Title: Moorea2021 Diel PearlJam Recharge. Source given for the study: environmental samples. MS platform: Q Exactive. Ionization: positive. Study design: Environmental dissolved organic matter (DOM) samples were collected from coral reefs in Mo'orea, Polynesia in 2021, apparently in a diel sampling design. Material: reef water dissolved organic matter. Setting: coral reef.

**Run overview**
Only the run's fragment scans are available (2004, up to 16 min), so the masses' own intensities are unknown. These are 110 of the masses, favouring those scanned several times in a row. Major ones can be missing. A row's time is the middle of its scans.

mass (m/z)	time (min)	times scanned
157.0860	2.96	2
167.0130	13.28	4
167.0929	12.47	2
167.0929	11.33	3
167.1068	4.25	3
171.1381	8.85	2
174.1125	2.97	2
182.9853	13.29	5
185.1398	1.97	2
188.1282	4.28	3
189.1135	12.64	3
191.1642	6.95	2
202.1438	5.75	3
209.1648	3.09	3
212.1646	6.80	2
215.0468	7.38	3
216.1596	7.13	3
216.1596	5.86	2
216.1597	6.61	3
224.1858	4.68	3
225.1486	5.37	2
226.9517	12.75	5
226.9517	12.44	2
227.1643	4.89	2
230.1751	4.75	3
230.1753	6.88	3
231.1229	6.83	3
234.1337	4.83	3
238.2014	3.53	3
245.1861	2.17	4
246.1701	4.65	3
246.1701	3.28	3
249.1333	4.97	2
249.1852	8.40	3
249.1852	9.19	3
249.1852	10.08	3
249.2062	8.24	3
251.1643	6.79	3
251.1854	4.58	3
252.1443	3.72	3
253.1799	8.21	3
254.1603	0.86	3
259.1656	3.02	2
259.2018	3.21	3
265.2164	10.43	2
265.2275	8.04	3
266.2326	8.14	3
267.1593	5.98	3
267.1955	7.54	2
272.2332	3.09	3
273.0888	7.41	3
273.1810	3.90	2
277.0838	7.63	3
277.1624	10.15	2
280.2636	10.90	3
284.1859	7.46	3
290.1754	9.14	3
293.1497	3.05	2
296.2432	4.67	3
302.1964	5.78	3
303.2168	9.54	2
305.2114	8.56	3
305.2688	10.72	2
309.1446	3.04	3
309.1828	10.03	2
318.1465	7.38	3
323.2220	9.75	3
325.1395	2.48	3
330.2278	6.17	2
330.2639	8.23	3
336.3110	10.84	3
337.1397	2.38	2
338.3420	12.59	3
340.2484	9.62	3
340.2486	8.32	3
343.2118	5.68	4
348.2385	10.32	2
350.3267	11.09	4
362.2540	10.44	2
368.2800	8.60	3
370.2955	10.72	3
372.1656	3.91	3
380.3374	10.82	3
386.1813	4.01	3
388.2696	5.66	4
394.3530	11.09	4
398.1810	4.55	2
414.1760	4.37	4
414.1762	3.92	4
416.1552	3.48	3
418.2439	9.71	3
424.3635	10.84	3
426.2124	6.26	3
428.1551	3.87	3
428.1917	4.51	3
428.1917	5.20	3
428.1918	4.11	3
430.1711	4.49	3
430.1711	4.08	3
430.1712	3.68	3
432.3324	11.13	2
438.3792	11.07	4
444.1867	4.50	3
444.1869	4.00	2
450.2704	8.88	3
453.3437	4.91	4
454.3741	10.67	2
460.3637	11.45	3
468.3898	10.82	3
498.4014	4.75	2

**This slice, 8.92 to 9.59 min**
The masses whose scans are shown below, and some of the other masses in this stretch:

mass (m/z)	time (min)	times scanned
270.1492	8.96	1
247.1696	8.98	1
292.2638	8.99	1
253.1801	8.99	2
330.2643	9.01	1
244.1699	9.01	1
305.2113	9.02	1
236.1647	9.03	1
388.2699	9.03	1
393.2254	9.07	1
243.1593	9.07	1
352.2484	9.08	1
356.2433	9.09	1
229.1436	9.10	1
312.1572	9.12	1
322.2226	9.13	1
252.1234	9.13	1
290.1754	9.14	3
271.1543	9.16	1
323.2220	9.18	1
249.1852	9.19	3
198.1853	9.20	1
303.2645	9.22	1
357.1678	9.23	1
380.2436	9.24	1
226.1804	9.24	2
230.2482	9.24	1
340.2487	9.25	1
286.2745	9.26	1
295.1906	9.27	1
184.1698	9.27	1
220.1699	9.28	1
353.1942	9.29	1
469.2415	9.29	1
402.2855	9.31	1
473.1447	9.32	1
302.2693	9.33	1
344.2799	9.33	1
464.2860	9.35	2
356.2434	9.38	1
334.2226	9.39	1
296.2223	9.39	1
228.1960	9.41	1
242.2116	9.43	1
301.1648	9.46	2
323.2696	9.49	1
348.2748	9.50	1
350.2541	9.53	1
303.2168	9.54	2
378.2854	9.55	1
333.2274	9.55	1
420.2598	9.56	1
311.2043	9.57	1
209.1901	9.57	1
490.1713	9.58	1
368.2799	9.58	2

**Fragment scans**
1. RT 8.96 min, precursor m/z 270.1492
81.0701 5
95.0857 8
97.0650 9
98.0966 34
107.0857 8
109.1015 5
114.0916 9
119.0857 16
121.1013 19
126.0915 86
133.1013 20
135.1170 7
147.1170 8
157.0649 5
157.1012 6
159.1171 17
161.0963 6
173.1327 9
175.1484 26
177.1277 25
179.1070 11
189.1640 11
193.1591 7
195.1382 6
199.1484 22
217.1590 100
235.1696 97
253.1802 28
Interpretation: By mass alone: 173.1327 C13H17+, 159.1171 C12H15+, 157.1012 C12H13+, 147.1170 C11H15+, 135.1170 C10H15+, 133.1013 C10H13+, 126.0915 C7H12NO+, 121.1013 C9H13+, 119.0857 C9H11+, 109.1015 C8H13+, 107.0857 C8H11+, 98.0966 C6H12N+, 97.0650 C6H9O+, 95.0857 C7H11+, 81.0701 C6H9+.

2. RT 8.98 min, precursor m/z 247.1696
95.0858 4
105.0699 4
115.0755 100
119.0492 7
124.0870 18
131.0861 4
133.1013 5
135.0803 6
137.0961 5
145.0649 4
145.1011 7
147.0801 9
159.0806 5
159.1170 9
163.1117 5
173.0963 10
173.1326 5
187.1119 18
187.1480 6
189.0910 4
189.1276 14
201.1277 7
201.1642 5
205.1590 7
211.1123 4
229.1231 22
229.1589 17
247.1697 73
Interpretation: Composition C16H23O2+; not identified further.
Peaks:
247.1697 C16H23O2+ precursor
229.1589 C16H21O+
205.1590 C14H21O+
201.1642 C15H21+
201.1277 C14H17O+
189.1276 C13H17O+
189.0910 C12H13O2+
187.1480 C14H19+
187.1119 C13H15O+
173.1326 C13H17+
173.0963 C12H13O+
163.1117 C11H15O+
159.1170 C12H15+
159.0806 C11H11O+
147.0801 C10H11O+
145.1011 C11H13+
145.0649 C10H9O+
137.0961 C9H13O+
135.0803 C9H11O+
133.1013 C10H13+
119.0492 C8H7O+
115.0755 C6H11O2+

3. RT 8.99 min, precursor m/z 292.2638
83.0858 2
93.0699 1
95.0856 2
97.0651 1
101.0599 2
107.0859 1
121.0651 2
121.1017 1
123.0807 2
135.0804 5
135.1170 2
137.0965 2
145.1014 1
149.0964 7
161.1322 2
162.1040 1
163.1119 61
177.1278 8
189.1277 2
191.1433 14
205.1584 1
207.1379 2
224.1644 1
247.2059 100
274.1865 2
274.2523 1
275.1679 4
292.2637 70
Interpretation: Composition C19H34NO+; not identified further.
Peaks:
292.2637 C19H34NO+ precursor
247.2059 C17H27O+
191.1433 C13H19O+
177.1278 C12H17O+
163.1119 C11H15O+
149.0964 C10H13O+
135.0804 C9H11O+

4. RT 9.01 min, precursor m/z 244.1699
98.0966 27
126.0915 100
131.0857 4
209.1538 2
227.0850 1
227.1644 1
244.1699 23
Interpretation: Composition C16H22NO+; not identified further.
Peaks:
244.1699 C16H22NO+ precursor
131.0857 C10H11+
126.0915 C7H12NO+
98.0966 C6H12N+

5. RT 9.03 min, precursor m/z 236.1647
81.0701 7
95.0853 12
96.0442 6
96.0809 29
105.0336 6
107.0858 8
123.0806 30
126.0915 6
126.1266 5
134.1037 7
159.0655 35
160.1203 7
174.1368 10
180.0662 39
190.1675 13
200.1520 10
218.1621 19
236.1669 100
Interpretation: By mass alone: 126.0915 C7H12NO+, 123.0806 C8H11O+, 107.0858 C8H11+, 96.0809 C6H10N+, 96.0442 C5H6NO+, 95.0853 C7H11+, 81.0701 C6H9+.

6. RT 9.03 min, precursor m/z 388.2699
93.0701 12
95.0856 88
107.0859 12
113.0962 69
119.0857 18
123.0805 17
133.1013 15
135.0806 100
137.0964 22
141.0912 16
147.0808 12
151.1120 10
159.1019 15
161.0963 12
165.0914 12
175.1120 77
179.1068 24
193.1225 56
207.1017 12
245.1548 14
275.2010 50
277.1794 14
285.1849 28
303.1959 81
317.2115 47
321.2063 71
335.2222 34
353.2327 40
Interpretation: Ion C20H38NO6+, likely [M+NH4]+ of C20H34O6; structure open.
Peaks:
353.2327 C20H33O5+
335.2222 C20H31O4+
321.2063 C19H29O4+
317.2115 C20H29O3+
303.1959 C19H27O3+
285.1849 C19H25O2+
277.1794 C17H25O3+
275.2010 C18H27O2+
207.1017 C12H15O3+
193.1225 C12H17O2+
179.1068 C11H15O2+
175.1120 C12H15O+
165.0914 C10H13O2+
161.0963 C11H13O+
159.1019 C8H15O3+
151.1120 C10H15O+
147.0808 C10H11O+
141.0912 C8H13O2+
137.0964 C9H13O+
135.0806 C9H11O+
133.1013 C10H13+
123.0805 C8H11O+
119.0857 C9H11+
113.0962 C7H13O+
107.0859 C8H11+
95.0856 C7H11+
93.0701 C7H9+

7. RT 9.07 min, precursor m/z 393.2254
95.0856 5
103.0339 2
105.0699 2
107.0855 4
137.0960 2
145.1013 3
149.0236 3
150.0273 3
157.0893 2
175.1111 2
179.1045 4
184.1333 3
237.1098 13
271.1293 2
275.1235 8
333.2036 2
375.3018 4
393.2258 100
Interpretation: Comes out with scan 6, and the two masses fit one molecule, C20H34O6, as [M+NH4]+ there and [M+Na]+ here. So this ion is probably C20H34NaO6+.
Peaks:
393.2258 C20H34NaO6+ precursor
333.2036 C18H30NaO4+
237.1098 C11H18NaO4+
179.1045 C9H16NaO2+
175.1111 C12H15O+
149.0236 C8H5O3+
145.1013 C11H13+
137.0960 C9H13O+
107.0855 C8H11+
105.0699 C8H9+
95.0856 C7H11+

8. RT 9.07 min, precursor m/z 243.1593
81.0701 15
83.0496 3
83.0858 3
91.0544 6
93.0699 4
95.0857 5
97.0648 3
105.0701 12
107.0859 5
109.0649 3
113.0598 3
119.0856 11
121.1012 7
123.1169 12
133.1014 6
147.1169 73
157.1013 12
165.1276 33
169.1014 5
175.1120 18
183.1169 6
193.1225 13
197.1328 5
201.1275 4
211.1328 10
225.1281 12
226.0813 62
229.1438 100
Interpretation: Ion C13H23O4+, likely [M+H]+ of C13H22O4; structure open.
Peaks:
229.1438 C12H21O4+
211.1328 C12H19O3+
193.1225 C12H17O2+
175.1120 C12H15O+
165.1276 C11H17O+
157.1013 C12H13+
147.1169 C11H15+
133.1014 C10H13+
123.1169 C9H15+
121.1012 C9H13+
119.0856 C9H11+
107.0859 C8H11+
105.0701 C8H9+
95.0857 C7H11+
91.0544 C7H7+
81.0701 C6H9+

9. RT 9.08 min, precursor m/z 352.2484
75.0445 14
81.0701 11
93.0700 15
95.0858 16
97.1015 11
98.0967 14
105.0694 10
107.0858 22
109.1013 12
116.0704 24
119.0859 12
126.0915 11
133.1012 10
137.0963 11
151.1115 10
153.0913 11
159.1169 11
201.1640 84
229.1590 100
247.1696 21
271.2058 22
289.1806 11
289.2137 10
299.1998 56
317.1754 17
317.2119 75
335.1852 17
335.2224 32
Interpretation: Composition C20H34NO4+; not identified further.
Peaks:
335.2224 C20H31O4+
317.2119 C20H29O3+
289.1806 C18H25O3+
271.2058 C19H27O+
247.1696 C16H23O2+
201.1640 C15H21+
159.1169 C12H15+
153.0913 C9H13O2+
151.1115 C10H15O+
137.0963 C9H13O+
133.1012 C10H13+
119.0859 C9H11+
109.1013 C8H13+
107.0858 C8H11+
105.0694 C8H9+
97.1015 C7H13+
95.0858 C7H11+
93.0700 C7H9+
81.0701 C6H9+
75.0445 C3H7O2+

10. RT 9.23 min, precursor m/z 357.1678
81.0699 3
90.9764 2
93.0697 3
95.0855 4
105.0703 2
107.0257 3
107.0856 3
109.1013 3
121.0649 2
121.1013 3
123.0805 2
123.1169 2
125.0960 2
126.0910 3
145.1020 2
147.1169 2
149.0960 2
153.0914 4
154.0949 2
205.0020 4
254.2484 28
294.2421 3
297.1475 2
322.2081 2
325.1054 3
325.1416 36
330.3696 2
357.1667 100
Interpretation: Ion formula probably C19H26NaO5+.
Peaks:
357.1667 C19H26NaO5+ precursor
325.1416 C18H22NaO4+
297.1475 C17H22NaO3+
153.0914 C9H13O2+
149.0960 C10H13O+
147.1169 C11H15+
145.1020 C11H13+
125.0960 C8H13O+
123.1169 C9H15+
123.0805 C8H11O+
121.1013 C9H13+
121.0649 C8H9O+
109.1013 C8H13+
107.0856 C8H11+
105.0703 C8H9+
95.0855 C7H11+
93.0697 C7H9+
81.0699 C6H9+

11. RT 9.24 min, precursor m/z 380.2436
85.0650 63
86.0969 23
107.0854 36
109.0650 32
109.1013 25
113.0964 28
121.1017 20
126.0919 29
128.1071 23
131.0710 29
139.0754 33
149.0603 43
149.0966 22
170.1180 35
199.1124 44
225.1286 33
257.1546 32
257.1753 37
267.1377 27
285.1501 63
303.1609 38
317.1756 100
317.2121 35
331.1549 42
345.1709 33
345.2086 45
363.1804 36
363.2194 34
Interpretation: Composition C21H34NO5+; not identified further.
Peaks:
317.2121 C20H29O3+
317.1756 C19H25O4+
267.1377 C18H19O2+
257.1753 C14H25O4+
199.1124 C14H15O+
170.1180 C9H16NO2+
149.0966 C10H13O+
149.0603 C9H9O2+
139.0754 C8H11O2+
131.0710 C6H11O3+
121.1017 C9H13+
113.0964 C7H13O+
109.1013 C8H13+
109.0650 C7H9O+
107.0854 C8H11+
85.0650 C5H9O+

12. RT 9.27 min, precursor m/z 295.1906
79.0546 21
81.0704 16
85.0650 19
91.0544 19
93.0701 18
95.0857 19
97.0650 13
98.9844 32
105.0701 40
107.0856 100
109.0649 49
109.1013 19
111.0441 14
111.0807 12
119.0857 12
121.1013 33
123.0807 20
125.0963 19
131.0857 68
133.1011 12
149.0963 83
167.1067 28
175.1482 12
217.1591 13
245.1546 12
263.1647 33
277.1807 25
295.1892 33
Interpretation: Composition C17H27O4+; not identified further.
Peaks:
295.1892 C17H27O4+ precursor
277.1807 C17H25O3+
263.1647 C16H23O3+
245.1546 C16H21O2+
217.1591 C15H21O+
175.1482 C13H19+
167.1067 C10H15O2+
149.0963 C10H13O+
133.1011 C10H13+
131.0857 C10H11+
125.0963 C8H13O+
123.0807 C8H11O+
121.1013 C9H13+
119.0857 C9H11+
111.0807 C7H11O+
111.0441 C6H7O2+
109.1013 C8H13+
109.0649 C7H9O+
107.0856 C8H11+
105.0701 C8H9+
97.0650 C6H9O+
95.0857 C7H11+
93.0701 C7H9+
91.0544 C7H7+
85.0650 C5H9O+
81.0704 C6H9+
79.0546 C6H7+

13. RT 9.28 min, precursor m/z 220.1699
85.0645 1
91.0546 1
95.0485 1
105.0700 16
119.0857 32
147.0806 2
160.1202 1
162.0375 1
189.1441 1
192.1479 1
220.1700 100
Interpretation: Composition C14H22NO+; not identified further.
Peaks:
220.1700 C14H22NO+ precursor
147.0806 C10H11O+
119.0857 C9H11+
105.0700 C8H9+

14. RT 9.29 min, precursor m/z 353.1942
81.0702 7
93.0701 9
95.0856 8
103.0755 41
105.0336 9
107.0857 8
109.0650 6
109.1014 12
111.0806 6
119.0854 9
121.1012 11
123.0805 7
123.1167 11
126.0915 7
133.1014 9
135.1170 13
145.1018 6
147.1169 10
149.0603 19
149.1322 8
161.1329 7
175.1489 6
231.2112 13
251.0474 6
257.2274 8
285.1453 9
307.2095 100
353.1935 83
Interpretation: By mass alone: 161.1329 C12H17+, 149.1322 C11H17+, 147.1169 C11H15+, 145.1018 C11H13+, 135.1170 C10H15+, 133.1014 C10H13+, 126.0915 C7H12NO+, 123.1167 C9H15+, 123.0805 C8H11O+, 121.1012 C9H13+, 119.0854 C9H11+, 111.0806 C7H11O+, 109.1014 C8H13+, 109.0650 C7H9O+, 107.0857 C8H11+, 103.0755 C5H11O2+, 95.0856 C7H11+, 93.0701 C7H9+, 81.0702 C6H9+.

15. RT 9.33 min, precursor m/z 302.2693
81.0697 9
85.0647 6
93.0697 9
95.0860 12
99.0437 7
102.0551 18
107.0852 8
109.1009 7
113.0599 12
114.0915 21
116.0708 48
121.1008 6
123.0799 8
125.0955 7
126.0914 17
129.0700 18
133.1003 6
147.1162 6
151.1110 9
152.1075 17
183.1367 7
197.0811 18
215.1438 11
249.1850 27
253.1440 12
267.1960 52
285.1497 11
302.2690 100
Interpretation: Composition C17H36NO3+; not identified further. This scan alone may not settle the call.
Peaks:
302.2690 C17H36NO3+ precursor
152.1075 C9H14NO+
151.1110 C10H15O+
147.1162 C11H15+
126.0914 C7H12NO+
125.0955 C8H13O+
123.0799 C8H11O+
121.1008 C9H13+
116.0708 C5H10NO2+
114.0915 C6H12NO+
113.0599 C6H9O2+
109.1009 C8H13+
107.0852 C8H11+
102.0551 C4H8NO2+
99.0437 C5H7O2+
95.0860 C7H11+
93.0697 C7H9+
85.0647 C5H9O+
81.0697 C6H9+

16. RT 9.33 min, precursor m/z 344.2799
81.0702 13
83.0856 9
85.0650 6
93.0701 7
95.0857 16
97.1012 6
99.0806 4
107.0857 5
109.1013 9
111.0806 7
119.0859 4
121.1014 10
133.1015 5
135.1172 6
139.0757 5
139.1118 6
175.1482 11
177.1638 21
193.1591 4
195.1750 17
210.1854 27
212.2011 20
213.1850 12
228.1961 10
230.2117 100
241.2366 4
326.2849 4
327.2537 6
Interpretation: Composition C19H38NO4+; not identified further.
Peaks:
327.2537 C19H35O4+
230.2117 C13H28NO2+
228.1961 C13H26NO2+
213.1850 C13H25O2+
212.2011 C13H26NO+
210.1854 C13H24NO+
195.1750 C13H23O+
177.1638 C13H21+
175.1482 C13H19+
139.1118 C9H15O+
139.0757 C8H11O2+
135.1172 C10H15+
133.1015 C10H13+
121.1014 C9H13+
119.0859 C9H11+
111.0806 C7H11O+
109.1013 C8H13+
107.0857 C8H11+
99.0806 C6H11O+
97.1012 C7H13+
95.0857 C7H11+
93.0701 C7H9+
85.0650 C5H9O+
83.0856 C6H11+
81.0702 C6H9+

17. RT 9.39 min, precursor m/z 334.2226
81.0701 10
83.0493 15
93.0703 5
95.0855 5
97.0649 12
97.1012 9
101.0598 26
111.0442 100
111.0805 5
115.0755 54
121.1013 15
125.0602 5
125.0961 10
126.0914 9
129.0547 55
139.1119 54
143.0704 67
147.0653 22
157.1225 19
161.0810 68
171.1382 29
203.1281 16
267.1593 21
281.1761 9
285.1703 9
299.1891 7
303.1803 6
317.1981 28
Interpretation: Composition C16H32NO6+; not identified further.
Peaks:
303.1803 C15H27O6+
285.1703 C15H25O5+
281.1761 C16H25O4+
267.1593 C15H23O4+
203.1281 C10H19O4+
171.1382 C10H19O2+
161.0810 C7H13O4+
157.1225 C9H17O2+
147.0653 C6H11O4+
143.0704 C7H11O3+
139.1119 C9H15O+
129.0547 C6H9O3+
125.0961 C8H13O+
125.0602 C7H9O2+
121.1013 C9H13+
115.0755 C6H11O2+
111.0805 C7H11O+
111.0442 C6H7O2+
101.0598 C5H9O2+
97.1012 C7H13+
97.0649 C6H9O+
95.0855 C7H11+
93.0703 C7H9+
83.0493 C5H7O+
81.0701 C6H9+

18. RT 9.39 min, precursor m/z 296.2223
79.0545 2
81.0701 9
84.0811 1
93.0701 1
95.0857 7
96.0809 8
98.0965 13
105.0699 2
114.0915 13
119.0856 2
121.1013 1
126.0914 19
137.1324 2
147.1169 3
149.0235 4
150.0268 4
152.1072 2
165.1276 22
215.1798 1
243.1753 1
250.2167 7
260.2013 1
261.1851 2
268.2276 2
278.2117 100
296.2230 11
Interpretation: Composition C17H30NO3+; not identified further.
Peaks:
296.2230 C17H30NO3+ precursor
278.2117 C17H28NO2+
250.2167 C16H28NO+
165.1276 C11H17O+
126.0914 C7H12NO+
114.0915 C6H12NO+
98.0965 C6H12N+
96.0809 C6H10N+
95.0857 C7H11+
81.0701 C6H9+

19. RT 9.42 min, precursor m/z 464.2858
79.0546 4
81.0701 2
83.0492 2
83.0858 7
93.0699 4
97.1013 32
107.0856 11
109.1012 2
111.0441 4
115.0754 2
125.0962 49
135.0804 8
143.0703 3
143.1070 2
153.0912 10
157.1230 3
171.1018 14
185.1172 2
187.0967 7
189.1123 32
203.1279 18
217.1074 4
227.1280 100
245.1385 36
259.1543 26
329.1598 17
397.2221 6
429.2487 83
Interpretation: Ion C22H42NO9+, likely [M+NH4]+ of C22H38O9; structure open.
Peaks:
429.2487 C22H37O8+
397.2221 C21H33O7+
259.1543 C13H23O5+
245.1385 C12H21O5+
227.1280 C12H19O4+
217.1074 C10H17O5+
203.1279 C10H19O4+
189.1123 C9H17O4+
187.0967 C9H15O4+
171.1018 C9H15O3+
153.0912 C9H13O2+
135.0804 C9H11O+
125.0962 C8H13O+
111.0441 C6H7O2+
107.0856 C8H11+
97.1013 C7H13+
83.0858 C6H11+
Ranked candidates for C22H38O9 [M+NH4]+:
COC(=O)CCCCCCCC(=O)OCC(O)COC(=O)CCCCCCCC(=O)O (in silico): 0.05
COC(=O)CCCCCCCC(=O)OC(CO)COC(=O)CCCCCCCC(=O)O (in silico): 0.04
COC(=O)CCCCCCCC(=O)OCC(CO)OC(=O)CCCCCCCC(=O)O (in silico): 0.04
not listed: 0.87

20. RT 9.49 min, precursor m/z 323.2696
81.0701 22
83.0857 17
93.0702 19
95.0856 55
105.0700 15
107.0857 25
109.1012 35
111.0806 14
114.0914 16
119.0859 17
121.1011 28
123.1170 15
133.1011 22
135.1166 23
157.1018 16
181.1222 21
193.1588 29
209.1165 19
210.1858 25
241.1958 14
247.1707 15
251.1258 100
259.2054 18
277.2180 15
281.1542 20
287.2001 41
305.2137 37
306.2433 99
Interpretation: Mass differences fit NH3 to 306.2433. By mass alone: 135.1166 C10H15+, 133.1011 C10H13+, 123.1170 C9H15+, 121.1011 C9H13+, 119.0859 C9H11+, 114.0914 C6H12NO+, 111.0806 C7H11O+, 109.1012 C8H13+, 107.0857 C8H11+, 105.0700 C8H9+, 95.0856 C7H11+, 93.0702 C7H9+, 83.0857 C6H11+, 81.0701 C6H9+.

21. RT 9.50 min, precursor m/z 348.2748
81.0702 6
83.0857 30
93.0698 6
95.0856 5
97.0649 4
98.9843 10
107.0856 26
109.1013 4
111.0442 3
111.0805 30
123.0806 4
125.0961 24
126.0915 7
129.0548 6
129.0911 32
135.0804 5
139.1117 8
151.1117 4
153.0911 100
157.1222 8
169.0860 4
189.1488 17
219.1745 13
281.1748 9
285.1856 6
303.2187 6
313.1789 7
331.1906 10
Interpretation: Ion formula probably C18H38NO5+.
Peaks:
219.1745 C15H23O+
189.1488 C10H21O3+
157.1222 C9H17O2+
153.0911 C9H13O2+
139.1117 C9H15O+
135.0804 C9H11O+
129.0911 C7H13O2+
129.0548 C6H9O3+
126.0915 C7H12NO+
125.0961 C8H13O+
123.0806 C8H11O+
111.0805 C7H11O+
109.1013 C8H13+
107.0856 C8H11+
97.0649 C6H9O+
95.0856 C7H11+
93.0698 C7H9+
83.0857 C6H11+
81.0702 C6H9+

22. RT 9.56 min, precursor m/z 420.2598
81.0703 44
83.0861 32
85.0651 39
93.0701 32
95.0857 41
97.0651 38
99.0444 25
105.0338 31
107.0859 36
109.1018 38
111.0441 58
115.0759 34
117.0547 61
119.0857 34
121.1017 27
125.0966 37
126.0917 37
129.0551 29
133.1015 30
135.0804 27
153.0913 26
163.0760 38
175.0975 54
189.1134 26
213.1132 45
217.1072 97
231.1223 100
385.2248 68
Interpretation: Ion formula probably C20H38NO8+.
Peaks:
231.1223 C11H19O5+
217.1072 C10H17O5+
213.1132 C11H17O4+
175.0975 C8H15O4+
163.0760 C10H11O2+
153.0913 C9H13O2+
135.0804 C9H11O+
133.1015 C10H13+
129.0551 C6H9O3+
126.0917 C7H12NO+
125.0966 C8H13O+
121.1017 C9H13+
119.0857 C9H11+
117.0547 C5H9O3+
115.0759 C6H11O2+
111.0441 C6H7O2+
109.1018 C8H13+
107.0859 C8H11+
105.0338 C7H5O+
99.0444 C5H7O2+
97.0651 C6H9O+
95.0857 C7H11+
93.0701 C7H9+
85.0651 C5H9O+
83.0861 C6H11+
81.0703 C6H9+

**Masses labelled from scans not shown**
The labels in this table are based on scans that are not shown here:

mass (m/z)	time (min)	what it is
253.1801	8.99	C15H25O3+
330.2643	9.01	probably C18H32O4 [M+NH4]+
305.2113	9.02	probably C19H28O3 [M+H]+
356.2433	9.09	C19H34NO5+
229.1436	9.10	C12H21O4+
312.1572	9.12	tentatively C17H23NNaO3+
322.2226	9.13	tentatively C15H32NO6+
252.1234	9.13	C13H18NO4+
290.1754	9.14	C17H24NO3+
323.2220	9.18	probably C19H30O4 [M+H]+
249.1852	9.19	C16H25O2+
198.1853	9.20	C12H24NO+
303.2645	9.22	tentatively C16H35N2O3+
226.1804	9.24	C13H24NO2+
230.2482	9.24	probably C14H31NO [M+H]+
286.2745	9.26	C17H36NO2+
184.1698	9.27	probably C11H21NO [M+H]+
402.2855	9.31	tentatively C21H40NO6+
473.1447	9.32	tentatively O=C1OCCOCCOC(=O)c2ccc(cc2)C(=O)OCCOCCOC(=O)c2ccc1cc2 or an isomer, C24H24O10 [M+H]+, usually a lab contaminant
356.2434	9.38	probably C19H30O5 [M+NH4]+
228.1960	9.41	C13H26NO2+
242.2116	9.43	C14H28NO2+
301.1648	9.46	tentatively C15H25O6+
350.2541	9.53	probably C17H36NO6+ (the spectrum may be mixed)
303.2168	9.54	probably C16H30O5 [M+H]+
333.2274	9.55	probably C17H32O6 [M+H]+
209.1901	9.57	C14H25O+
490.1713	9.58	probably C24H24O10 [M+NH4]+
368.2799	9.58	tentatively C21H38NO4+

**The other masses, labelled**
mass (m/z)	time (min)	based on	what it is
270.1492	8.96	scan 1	unlabelled
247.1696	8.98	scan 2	C16H23O2+
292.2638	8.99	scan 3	C19H34NO+
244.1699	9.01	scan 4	C16H22NO+
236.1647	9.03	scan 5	unlabelled
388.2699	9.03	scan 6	probably C20H34O6 [M+NH4]+
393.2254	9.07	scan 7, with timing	probably [M+Na]+ of the molecule that gives 388.2699 (C20H34O6)
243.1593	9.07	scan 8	probably C13H22O4 [M+H]+
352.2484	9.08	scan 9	C20H34NO4+
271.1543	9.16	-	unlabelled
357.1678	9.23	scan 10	tentatively C19H26NaO5+
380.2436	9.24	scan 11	C21H34NO5+
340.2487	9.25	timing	probably [M+NH4]+ of the molecule that gives 323.2220 (C19H30O4)
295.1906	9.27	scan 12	C17H27O4+
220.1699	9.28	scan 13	C14H22NO+
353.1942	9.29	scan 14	unlabelled
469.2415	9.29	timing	probably [M+Na]+ of the molecule that gives 464.2860 (C22H38O9)
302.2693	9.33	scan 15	probably C17H36NO3+
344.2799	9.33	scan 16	C19H38NO4+
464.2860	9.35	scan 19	probably C22H38O9 [M+NH4]+
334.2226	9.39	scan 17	C16H32NO6+
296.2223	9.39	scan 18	C17H30NO3+
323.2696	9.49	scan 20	unlabelled
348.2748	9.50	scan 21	tentatively C18H38NO5+
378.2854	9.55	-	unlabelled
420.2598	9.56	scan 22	tentatively C20H38NO8+
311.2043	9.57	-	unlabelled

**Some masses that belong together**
- At 9.03 min, 2 masses probably come from one molecule, C20H34O6: 388.2699 [M+NH4]+ and 393.2254 [M+Na]+.
- At 9.18 min, 2 masses probably come from one molecule, C19H30O4: 323.2220 [M+H]+ and 340.2487 [M+NH4]+.
- At 9.35 min, 2 masses probably come from one molecule, C22H38O9: 464.2860 [M+NH4]+ and 469.2415 [M+Na]+.